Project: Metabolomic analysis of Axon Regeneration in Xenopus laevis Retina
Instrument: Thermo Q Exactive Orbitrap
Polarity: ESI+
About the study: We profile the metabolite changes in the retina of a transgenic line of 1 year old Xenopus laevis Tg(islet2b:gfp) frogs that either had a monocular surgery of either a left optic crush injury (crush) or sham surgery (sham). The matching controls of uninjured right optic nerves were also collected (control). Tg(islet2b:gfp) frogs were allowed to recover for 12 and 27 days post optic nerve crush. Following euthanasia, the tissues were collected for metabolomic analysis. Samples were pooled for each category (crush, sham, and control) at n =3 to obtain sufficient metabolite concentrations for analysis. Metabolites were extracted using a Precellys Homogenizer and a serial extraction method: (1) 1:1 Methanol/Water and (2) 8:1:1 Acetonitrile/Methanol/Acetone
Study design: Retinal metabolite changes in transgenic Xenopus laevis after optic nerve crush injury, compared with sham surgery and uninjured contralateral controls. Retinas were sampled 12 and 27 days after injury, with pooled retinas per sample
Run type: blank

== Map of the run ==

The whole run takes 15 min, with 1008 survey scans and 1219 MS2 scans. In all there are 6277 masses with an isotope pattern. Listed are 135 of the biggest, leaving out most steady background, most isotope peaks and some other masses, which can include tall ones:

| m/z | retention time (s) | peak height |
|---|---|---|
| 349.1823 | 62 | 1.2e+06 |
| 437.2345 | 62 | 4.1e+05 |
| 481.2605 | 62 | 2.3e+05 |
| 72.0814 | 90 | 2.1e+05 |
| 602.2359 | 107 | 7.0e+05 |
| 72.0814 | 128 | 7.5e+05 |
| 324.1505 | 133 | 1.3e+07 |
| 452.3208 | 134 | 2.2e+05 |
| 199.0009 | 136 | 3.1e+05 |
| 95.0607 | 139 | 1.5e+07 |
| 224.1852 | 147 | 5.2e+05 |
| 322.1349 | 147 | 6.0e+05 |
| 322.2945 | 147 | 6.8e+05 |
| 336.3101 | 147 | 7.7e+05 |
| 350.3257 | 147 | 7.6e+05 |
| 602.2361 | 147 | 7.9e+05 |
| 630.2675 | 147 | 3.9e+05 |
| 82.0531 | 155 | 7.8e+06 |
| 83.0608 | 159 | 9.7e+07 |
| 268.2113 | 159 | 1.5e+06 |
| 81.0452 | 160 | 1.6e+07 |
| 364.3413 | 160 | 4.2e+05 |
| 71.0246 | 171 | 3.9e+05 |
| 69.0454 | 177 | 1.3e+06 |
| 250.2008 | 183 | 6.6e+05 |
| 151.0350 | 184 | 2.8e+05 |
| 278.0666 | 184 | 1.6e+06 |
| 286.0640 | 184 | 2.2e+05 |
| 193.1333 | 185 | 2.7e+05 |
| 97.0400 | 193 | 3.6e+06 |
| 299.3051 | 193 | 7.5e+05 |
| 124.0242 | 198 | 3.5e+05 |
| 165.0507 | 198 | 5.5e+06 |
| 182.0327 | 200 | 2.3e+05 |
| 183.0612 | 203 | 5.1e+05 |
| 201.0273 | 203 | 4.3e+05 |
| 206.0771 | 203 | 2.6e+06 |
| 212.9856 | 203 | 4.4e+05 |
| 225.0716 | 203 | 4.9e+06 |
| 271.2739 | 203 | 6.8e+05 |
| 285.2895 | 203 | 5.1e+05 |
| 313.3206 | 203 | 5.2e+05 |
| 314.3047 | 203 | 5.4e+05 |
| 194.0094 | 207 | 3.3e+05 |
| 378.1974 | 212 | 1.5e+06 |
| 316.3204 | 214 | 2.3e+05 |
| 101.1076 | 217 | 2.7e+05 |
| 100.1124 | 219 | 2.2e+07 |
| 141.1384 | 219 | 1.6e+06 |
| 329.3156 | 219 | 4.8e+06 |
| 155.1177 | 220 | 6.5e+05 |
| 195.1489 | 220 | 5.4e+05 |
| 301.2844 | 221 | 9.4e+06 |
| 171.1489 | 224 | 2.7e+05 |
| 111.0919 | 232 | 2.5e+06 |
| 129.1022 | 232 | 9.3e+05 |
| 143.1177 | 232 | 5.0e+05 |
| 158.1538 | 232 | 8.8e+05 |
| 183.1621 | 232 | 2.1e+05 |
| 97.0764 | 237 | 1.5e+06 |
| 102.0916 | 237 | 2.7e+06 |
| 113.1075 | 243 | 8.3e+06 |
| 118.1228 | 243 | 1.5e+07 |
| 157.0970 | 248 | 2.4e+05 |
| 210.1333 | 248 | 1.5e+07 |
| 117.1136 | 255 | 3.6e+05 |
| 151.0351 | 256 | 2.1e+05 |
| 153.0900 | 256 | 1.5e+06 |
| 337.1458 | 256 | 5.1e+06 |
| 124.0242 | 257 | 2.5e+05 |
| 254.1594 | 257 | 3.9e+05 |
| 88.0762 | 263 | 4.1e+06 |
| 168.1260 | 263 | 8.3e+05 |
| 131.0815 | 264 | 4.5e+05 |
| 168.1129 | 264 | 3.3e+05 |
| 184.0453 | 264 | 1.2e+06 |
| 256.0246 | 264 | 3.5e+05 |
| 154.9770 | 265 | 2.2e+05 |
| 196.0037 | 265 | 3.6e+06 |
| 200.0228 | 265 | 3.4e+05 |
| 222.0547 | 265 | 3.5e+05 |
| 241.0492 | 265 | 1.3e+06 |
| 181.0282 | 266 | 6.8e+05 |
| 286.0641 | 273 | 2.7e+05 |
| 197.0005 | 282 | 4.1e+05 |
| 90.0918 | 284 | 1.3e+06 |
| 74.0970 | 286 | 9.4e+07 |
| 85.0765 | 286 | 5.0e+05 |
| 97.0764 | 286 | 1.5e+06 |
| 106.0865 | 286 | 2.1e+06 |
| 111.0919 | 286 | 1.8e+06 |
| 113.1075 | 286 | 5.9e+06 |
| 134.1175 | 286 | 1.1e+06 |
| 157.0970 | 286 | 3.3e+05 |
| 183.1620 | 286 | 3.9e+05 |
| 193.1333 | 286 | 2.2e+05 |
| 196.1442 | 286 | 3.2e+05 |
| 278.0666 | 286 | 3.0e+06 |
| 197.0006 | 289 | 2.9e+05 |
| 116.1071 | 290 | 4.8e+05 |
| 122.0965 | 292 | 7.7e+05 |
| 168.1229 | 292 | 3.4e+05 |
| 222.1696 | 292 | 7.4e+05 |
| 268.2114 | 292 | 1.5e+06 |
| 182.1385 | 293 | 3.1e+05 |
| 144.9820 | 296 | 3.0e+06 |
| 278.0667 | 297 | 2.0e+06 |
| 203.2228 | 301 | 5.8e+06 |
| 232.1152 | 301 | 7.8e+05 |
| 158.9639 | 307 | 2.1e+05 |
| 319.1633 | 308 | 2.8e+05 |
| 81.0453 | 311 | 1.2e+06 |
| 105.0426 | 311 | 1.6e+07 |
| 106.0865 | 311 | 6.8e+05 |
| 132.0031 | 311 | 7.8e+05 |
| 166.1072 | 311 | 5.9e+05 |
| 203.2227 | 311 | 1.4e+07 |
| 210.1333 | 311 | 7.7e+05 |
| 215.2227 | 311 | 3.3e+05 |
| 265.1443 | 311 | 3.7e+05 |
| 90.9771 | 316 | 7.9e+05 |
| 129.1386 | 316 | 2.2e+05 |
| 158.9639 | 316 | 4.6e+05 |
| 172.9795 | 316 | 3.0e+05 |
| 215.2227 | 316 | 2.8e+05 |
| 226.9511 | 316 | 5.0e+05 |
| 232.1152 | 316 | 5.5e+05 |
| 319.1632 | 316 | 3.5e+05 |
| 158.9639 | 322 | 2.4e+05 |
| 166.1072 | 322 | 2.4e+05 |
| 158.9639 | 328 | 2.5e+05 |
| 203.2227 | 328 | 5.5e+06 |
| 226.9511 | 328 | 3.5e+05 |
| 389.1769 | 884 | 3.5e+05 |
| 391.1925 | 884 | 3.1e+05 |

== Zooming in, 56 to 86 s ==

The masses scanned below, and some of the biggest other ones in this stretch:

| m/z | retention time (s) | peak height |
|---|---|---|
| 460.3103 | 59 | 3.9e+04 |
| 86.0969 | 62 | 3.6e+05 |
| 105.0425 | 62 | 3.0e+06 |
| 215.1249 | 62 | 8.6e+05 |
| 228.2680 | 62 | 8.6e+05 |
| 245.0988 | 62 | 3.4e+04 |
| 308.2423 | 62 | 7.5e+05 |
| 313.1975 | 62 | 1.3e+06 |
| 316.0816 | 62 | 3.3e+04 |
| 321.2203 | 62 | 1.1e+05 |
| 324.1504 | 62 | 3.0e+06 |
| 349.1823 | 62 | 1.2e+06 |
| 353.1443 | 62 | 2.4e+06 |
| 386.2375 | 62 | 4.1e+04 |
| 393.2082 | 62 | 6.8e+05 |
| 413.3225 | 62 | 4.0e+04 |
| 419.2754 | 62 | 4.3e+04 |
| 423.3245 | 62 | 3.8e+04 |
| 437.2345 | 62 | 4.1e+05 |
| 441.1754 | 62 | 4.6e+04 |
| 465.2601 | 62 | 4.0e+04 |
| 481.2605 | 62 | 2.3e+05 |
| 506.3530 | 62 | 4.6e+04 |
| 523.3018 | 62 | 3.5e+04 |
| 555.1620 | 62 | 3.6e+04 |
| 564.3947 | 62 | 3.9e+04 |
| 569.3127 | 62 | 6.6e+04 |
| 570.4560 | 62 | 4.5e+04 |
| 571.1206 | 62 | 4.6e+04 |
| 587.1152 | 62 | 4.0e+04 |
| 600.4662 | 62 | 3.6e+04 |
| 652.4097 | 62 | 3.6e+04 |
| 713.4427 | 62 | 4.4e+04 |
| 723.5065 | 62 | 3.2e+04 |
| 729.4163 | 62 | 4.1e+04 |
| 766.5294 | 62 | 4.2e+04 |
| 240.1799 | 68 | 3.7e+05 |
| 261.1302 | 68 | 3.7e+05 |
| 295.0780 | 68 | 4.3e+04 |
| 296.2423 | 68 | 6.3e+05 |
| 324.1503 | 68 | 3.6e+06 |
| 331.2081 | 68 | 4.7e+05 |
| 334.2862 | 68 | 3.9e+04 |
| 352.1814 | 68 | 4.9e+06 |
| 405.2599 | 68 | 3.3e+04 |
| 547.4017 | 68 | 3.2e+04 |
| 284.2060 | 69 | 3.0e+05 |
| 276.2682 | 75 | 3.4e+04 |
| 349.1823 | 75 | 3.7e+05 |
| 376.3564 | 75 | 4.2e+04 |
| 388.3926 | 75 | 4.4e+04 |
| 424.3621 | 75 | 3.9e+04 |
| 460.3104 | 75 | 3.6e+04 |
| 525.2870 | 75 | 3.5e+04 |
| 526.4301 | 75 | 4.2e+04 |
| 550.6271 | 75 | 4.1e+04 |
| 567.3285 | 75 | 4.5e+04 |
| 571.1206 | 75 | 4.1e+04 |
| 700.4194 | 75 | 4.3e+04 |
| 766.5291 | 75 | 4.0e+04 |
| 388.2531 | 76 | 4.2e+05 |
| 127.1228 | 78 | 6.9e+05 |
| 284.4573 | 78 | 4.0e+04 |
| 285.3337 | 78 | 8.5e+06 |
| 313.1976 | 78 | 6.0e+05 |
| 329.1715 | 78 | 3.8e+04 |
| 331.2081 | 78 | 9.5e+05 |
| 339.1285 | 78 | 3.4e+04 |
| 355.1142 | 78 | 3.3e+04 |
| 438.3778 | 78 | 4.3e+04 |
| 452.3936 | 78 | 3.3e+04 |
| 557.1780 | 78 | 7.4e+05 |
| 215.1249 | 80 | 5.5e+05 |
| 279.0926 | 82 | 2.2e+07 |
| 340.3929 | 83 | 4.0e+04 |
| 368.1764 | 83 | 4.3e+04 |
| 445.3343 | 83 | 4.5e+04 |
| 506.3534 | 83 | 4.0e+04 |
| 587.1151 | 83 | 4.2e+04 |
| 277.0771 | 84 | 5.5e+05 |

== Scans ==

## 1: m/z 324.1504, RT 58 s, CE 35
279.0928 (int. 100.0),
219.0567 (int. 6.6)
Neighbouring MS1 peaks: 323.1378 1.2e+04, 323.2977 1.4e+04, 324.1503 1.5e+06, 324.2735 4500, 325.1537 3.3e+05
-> Ion formula probably C20H23NOP+. Estimated probability 0.59.
Fragment ions:
  m/z 279.0928 C18H16OP+

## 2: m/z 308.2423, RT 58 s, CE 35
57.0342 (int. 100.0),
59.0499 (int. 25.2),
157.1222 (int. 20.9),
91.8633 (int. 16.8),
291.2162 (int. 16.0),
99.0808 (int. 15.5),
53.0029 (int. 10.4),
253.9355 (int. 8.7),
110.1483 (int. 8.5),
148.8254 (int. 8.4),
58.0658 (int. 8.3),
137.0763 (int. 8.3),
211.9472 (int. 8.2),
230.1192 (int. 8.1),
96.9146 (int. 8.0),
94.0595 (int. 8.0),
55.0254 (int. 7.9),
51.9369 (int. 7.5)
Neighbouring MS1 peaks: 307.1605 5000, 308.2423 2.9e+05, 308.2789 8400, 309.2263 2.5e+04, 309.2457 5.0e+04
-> Ion formula probably C15H34NO5+. Estimated probability 0.64.
Fragment ions:
  m/z 53.0029 C3HO+
  m/z 57.0342 C3H5O+
  m/z 58.0658 C3H8N+
  m/z 59.0499 C3H7O+
  m/z 99.0808 C6H11O+
  m/z 157.1222 C9H17O2+
  m/z 291.2162 C15H31O5+

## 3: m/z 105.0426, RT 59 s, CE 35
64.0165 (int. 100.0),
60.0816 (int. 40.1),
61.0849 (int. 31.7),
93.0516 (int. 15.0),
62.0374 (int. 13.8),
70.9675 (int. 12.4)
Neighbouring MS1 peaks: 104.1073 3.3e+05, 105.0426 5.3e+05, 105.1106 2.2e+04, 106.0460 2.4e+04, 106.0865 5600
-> Precursor loses HNCO to 62.0374.

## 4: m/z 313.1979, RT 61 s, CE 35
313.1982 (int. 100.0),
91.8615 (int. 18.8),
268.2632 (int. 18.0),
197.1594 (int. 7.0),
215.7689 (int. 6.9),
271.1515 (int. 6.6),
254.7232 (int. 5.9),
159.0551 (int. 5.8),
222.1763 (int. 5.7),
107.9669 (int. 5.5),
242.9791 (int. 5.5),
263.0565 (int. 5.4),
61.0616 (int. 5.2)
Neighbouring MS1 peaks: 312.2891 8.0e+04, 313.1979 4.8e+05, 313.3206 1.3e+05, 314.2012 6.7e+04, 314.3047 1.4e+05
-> Composition C15H30NaO5+; not identified further. This ion alone may not settle the call.

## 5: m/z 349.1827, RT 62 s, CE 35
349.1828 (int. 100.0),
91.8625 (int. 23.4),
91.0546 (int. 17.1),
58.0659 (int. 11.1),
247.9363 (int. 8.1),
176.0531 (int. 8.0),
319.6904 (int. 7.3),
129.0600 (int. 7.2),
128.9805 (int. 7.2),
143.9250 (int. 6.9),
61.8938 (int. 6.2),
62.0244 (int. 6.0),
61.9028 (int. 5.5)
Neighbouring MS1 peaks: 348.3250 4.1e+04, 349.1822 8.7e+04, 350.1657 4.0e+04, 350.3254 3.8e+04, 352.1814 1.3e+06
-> Composition C14H30NaO8+; not identified further. This ion alone may not settle the call.

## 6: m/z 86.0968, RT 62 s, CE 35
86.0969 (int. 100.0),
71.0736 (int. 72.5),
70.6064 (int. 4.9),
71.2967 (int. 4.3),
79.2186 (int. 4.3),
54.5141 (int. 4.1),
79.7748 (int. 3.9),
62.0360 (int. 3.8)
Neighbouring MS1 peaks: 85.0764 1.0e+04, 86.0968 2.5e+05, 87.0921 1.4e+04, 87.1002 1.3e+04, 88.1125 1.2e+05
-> Ion formula probably C5H12N+. Estimated probability 0.72.

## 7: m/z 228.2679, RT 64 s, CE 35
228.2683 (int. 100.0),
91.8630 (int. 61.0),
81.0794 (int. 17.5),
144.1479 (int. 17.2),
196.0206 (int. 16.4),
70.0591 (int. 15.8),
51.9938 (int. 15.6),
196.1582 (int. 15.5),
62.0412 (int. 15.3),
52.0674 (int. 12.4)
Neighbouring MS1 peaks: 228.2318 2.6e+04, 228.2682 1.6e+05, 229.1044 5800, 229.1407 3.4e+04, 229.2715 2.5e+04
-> Ion formula probably C15H34N+. Much of the strong signal is not assigned to this ion.

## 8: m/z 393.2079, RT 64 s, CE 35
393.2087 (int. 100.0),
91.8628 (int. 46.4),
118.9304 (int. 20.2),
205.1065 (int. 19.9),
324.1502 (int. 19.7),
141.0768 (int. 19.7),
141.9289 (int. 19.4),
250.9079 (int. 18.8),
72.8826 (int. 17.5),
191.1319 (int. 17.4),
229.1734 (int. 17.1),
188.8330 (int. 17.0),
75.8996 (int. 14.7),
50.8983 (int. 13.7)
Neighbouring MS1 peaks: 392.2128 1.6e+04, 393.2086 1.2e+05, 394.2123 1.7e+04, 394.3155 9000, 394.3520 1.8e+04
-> Ion formula probably C16H34NaO9+. This ion alone may not settle the call. Much of the strong signal is not assigned to this ion.

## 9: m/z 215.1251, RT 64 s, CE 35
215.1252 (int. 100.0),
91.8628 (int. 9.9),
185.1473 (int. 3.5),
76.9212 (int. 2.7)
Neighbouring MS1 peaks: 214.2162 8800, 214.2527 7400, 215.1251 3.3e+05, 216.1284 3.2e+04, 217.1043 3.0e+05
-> Ion formula probably C9H20NaO4+. This ion alone may not settle the call.

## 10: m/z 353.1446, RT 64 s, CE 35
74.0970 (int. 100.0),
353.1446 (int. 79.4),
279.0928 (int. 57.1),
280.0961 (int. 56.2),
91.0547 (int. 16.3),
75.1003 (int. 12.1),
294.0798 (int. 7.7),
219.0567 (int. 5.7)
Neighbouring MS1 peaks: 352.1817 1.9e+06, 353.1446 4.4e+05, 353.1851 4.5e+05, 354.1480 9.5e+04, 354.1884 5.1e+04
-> Small ions: 91.0547 C7H7+, 74.0970 C4H12N+. The spectrum may be mixed.

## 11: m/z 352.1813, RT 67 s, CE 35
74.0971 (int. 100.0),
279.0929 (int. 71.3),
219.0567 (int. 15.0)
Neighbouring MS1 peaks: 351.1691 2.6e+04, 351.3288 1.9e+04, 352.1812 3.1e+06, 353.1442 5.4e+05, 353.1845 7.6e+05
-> Small ions: 74.0971 C4H12N+. Tentative formulas, best first: C21H23FN3O+ 0.42.

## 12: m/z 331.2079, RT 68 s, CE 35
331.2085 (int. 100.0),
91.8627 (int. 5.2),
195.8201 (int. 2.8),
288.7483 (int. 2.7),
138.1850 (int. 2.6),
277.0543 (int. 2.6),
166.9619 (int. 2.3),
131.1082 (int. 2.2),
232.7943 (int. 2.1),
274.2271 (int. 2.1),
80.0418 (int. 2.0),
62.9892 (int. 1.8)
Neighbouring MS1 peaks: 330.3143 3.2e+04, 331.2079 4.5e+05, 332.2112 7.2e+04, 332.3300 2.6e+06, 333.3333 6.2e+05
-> Ion formula probably C15H32NaO6+. This ion alone may not settle the call.

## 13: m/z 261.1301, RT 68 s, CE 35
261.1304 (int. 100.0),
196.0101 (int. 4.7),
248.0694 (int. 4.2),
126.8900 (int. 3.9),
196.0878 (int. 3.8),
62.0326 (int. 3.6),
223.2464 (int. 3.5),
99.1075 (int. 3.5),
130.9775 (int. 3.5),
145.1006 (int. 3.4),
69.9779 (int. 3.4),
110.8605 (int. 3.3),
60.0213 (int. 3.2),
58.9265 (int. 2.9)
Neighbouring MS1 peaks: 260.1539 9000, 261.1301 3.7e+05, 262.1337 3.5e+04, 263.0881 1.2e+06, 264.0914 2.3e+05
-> Ion formula probably C10H22NaO6+. This ion alone may not settle the call.

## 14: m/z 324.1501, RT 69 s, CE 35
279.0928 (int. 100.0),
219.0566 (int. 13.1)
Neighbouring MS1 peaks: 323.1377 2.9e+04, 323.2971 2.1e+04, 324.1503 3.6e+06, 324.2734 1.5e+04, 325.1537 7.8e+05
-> Ion formula probably C20H23NOP+. Estimated probability 0.59.
Fragment ions:
  m/z 279.0928 C18H16OP+

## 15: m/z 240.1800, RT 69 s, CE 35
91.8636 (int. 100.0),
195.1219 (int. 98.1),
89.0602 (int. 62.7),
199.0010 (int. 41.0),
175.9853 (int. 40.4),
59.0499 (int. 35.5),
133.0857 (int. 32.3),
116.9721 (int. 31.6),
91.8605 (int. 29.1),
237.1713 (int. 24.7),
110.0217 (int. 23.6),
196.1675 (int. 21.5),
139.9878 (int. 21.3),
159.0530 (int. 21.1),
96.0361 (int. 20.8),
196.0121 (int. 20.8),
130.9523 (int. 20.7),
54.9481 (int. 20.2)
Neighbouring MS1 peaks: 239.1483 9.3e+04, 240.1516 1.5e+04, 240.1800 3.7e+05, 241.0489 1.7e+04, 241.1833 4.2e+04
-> Composition C10H26NO5+; not identified further. This scan alone may not settle the call. Much of the strong signal is not assigned to this ion.

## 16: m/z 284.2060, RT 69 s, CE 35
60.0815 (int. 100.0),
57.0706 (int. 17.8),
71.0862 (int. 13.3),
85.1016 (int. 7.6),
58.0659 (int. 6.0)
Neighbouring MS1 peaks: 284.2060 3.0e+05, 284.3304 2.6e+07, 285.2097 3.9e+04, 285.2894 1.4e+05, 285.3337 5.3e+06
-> Ion formula probably C12H30NO6+. This spectrum alone may not be enough to confirm it. Estimated probability 0.80. The spectrum may be mixed.
Fragment ions:
  m/z 57.0706 C4H9+
  m/z 71.0862 C5H11+
  m/z 85.1016 C6H13+

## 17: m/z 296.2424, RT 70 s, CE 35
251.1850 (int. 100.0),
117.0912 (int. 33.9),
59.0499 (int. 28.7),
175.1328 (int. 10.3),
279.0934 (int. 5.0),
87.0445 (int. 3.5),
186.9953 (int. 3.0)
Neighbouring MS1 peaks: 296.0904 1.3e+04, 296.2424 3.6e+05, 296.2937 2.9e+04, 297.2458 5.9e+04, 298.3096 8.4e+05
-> Ion formula probably C14H34NO5+. Estimated probability 0.71.
Chance of each structure for C14H30O5 [M+NH4]+:
  CCOCC(C)OCC(C)OCC(C)OCC(C)O, p=0.27
  2-[2-[2-(2-ethoxypropoxy)propoxy]propoxy]propan-1-ol, CCOC(C)COC(C)COC(C)COC(C)CO, p=0.08
  CCOCCCOCCCOCCCOCCCO (in silico), p=0.03
  something else, p=0.62
Fragment ions:
  m/z 59.0499 C3H7O+
  m/z 117.0912 C6H13O2+
  m/z 251.1850 C12H27O5+

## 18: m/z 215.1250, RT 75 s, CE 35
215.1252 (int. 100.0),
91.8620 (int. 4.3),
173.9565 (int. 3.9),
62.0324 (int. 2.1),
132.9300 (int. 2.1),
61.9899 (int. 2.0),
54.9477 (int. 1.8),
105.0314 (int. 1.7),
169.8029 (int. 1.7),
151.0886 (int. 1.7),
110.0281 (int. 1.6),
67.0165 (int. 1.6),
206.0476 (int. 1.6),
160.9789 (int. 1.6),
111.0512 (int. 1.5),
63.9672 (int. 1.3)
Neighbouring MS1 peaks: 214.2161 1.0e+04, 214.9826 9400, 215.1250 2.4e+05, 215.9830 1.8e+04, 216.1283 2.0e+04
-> Composition C9H20NaO4+; not identified further. This ion alone may not settle the call.

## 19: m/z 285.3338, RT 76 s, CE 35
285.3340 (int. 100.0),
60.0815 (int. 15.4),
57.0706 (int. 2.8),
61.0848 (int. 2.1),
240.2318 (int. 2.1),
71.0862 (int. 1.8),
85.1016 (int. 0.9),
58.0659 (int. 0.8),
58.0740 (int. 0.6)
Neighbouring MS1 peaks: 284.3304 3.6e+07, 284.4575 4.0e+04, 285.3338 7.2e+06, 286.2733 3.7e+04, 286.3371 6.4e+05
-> C19H42N+; most likely C19H42N as [M]+. No structure assigned. The selected precursor is its M+1 isotope peak. Estimated probability 0.91.

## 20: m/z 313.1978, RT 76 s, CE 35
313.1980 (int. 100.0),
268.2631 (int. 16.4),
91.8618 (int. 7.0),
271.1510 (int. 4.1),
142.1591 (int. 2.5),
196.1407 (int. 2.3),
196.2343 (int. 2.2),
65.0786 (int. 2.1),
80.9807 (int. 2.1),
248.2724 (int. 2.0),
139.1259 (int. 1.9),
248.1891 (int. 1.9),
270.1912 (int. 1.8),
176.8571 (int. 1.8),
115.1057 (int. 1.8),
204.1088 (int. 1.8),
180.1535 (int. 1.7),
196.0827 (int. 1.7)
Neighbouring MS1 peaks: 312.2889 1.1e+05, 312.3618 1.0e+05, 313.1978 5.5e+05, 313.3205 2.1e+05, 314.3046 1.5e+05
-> Ion formula probably C15H30NaO5+. This scan alone may not settle the call.

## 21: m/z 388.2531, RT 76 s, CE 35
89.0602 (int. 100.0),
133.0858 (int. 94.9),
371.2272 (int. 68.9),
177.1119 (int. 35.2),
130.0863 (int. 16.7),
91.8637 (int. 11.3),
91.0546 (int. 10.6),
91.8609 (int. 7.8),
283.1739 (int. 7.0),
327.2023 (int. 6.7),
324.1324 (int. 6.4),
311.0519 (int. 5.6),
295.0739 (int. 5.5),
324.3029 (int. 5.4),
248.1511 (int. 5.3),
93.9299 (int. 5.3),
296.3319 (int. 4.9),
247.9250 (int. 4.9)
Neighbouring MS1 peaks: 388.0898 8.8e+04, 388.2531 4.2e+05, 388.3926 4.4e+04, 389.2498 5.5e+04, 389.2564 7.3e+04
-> Likely Octaethylene glycol, OCCOCCOCCOCCOCCOCCOCCOCCO (C16H34O9, [M+NH4]+). Estimated probability 0.88. Class: Organooxygen compounds.
Chance of each structure for C16H34O9 [M+NH4]+:
  Octaethylene glycol, OCCOCCOCCOCCOCCOCCOCCOCCO, p=0.88
  something else, p=0.12
Fragment ions:
  m/z 89.0602 C4H9O2+ (*CCOCCO)
  m/z 91.0546 C7H7+
  m/z 133.0858 C6H13O3+ (*CCOCCOCCO)
  m/z 177.1119 C8H17O4+ (*CCOCCOCCOCCO)
  m/z 283.1739 C12H27O7+ (*OCCOCCOCCOCCOCCOCCO)
  m/z 327.2023 C14H31O8+ (*OCCOCCOCCOCCOCCOCCOCCO)
  m/z 371.2272 C16H35O9+

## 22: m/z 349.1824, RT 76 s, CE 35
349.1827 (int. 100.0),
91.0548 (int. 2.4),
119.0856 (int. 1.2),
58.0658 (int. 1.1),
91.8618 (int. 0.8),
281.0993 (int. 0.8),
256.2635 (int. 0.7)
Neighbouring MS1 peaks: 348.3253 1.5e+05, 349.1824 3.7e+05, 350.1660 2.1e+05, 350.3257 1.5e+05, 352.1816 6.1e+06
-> Likely heptaethylene glycol, OCCOCCOCCOCCOCCOCCOCCO (C14H30O8, [M+Na]+). Estimated probability 0.89. Class: Organooxygen compounds. This ion alone may not settle the call.
Fragment ions:
  m/z 91.0548 C7H7+
  m/z 119.0856 C9H11+
  m/z 349.1827 C14H30NaO8+ (precursor)

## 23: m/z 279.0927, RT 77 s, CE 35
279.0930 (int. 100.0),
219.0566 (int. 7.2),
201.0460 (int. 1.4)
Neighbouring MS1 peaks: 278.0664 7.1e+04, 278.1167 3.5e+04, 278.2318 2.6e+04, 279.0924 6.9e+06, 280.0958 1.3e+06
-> Composition C18H16OP+; not identified further.

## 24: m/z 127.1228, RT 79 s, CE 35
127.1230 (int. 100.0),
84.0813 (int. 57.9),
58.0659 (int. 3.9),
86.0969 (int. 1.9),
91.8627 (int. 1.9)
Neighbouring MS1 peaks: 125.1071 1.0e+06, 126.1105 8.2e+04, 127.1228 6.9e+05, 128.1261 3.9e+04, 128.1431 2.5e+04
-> C7H15N2+; most likely C7H14N2 as [M+H]+. No structure assigned. Estimated probability 0.72.
Fragment ions:
  m/z 58.0659 C3H8N+
  m/z 84.0813 C5H10N+
  m/z 127.1230 C7H15N2+ (precursor)

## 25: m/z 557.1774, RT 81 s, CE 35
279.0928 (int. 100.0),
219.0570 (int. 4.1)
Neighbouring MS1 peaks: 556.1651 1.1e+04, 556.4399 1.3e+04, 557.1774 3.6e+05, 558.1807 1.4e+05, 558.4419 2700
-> Composition C36H31O2P2+; not identified further. This ion alone may not settle the call.

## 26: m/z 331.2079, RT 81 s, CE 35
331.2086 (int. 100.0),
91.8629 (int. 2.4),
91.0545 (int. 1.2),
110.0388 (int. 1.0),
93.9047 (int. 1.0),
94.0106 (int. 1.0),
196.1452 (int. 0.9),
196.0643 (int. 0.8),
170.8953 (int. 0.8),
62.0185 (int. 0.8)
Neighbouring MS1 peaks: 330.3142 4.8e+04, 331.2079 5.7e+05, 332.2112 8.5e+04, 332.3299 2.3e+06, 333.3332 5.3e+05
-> Ion formula probably C15H32NaO6+. This ion alone may not settle the call.

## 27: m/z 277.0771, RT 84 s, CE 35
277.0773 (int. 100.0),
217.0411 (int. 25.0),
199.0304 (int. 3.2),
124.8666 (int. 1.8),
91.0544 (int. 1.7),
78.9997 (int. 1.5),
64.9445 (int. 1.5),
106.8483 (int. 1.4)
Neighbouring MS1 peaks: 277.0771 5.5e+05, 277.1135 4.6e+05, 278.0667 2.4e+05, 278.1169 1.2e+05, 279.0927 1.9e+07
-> Ion formula probably C18H14OP+. This ion alone may not settle the call.

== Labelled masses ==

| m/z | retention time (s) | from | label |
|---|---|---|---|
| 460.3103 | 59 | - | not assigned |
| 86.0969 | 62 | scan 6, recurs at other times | tentatively C5H12N+ (perhaps background, or a peak's tail) |
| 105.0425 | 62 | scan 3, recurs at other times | not assigned (perhaps background, or a peak's tail) |
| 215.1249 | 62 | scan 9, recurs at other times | tentatively C9H20NaO4+ (perhaps background, or a peak's tail) |
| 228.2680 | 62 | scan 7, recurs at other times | tentatively C15H34N+ (the spectrum may be mixed) (perhaps background, or a peak's tail) |
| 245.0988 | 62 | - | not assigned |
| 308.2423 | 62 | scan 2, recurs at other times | tentatively C15H34NO5+ (perhaps background, or a peak's tail) |
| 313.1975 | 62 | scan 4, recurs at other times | probably C15H30NaO5+ (perhaps background, or a peak's tail) |
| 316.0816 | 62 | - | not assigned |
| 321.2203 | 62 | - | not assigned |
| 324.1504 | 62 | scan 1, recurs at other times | tentatively C20H23NOP+ (perhaps background, or a peak's tail) |
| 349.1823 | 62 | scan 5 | probably C14H30NaO8+ |
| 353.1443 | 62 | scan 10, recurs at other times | not assigned (perhaps background, or a peak's tail) |
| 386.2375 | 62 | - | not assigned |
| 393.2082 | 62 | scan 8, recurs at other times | tentatively C16H34NaO9+ (the spectrum may be mixed) (perhaps background, or a peak's tail) |
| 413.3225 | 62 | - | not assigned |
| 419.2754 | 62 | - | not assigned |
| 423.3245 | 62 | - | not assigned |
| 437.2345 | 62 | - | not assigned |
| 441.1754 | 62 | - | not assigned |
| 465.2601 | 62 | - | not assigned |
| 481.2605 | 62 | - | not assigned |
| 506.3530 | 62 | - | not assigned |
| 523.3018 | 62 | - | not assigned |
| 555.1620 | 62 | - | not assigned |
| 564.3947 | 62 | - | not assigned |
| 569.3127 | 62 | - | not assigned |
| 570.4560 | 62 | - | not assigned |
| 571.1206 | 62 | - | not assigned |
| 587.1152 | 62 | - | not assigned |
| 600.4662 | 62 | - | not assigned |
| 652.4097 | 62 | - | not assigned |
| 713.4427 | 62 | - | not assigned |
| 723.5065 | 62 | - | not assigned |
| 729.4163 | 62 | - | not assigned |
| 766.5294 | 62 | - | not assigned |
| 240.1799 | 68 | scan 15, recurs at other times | probably C10H26NO5+ (the spectrum may be mixed) (perhaps background, or a peak's tail) |
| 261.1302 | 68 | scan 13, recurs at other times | tentatively C10H22NaO6+ (perhaps background, or a peak's tail) |
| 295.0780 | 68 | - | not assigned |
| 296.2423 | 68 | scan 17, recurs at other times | tentatively C14H34NO5+ (perhaps background, or a peak's tail) |
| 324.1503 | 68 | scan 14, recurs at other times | tentatively C20H23NOP+ (perhaps background, or a peak's tail) |
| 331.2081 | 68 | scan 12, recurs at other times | tentatively C15H32NaO6+ (perhaps background, or a peak's tail) |
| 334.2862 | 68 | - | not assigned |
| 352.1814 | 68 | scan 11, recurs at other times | not assigned (perhaps background, or a peak's tail) |
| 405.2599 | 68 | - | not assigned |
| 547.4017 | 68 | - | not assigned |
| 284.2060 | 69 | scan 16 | tentatively C12H30NO6+ (the spectrum may be mixed) |
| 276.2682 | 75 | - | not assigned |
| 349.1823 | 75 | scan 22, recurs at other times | likely heptaethylene glycol, C14H30O8 [M+Na]+, usually a lab contaminant (perhaps background, or a peak's tail) |
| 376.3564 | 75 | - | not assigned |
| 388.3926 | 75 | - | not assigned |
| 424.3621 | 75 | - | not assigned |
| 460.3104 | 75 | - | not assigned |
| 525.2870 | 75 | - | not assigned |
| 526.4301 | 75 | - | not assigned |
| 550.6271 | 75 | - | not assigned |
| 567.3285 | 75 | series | likely an ethoxylated polymer, one of a series 44.026 Da apart in neutral mass |
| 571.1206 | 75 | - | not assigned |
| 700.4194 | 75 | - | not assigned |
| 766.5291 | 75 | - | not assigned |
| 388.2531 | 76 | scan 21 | likely Octaethylene glycol, C16H34O9 [M+NH4]+, usually a lab contaminant |
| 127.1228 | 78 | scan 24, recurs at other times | probably C7H14N2 [M+H]+ (perhaps background, or a peak's tail) |
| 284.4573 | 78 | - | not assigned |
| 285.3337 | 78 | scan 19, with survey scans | probably an isotope peak of 284.3304 |
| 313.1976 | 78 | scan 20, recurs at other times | tentatively C15H30NaO5+ (perhaps background, or a peak's tail) |
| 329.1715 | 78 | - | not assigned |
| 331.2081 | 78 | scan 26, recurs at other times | tentatively C15H32NaO6+ (perhaps background, or a peak's tail) |
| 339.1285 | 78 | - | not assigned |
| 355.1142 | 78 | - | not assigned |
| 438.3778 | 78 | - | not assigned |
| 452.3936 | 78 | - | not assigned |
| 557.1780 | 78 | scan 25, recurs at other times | probably C36H31O2P2+ (perhaps background, or a peak's tail) |
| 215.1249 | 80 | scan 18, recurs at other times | probably C9H20NaO4+ (perhaps background, or a peak's tail) |
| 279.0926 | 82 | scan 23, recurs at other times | probably C18H16OP+ (perhaps background, or a peak's tail) |
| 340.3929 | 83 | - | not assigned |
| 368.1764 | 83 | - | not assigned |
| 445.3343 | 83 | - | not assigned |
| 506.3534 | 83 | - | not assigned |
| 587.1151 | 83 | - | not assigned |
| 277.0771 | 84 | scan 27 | tentatively C18H14OP+ |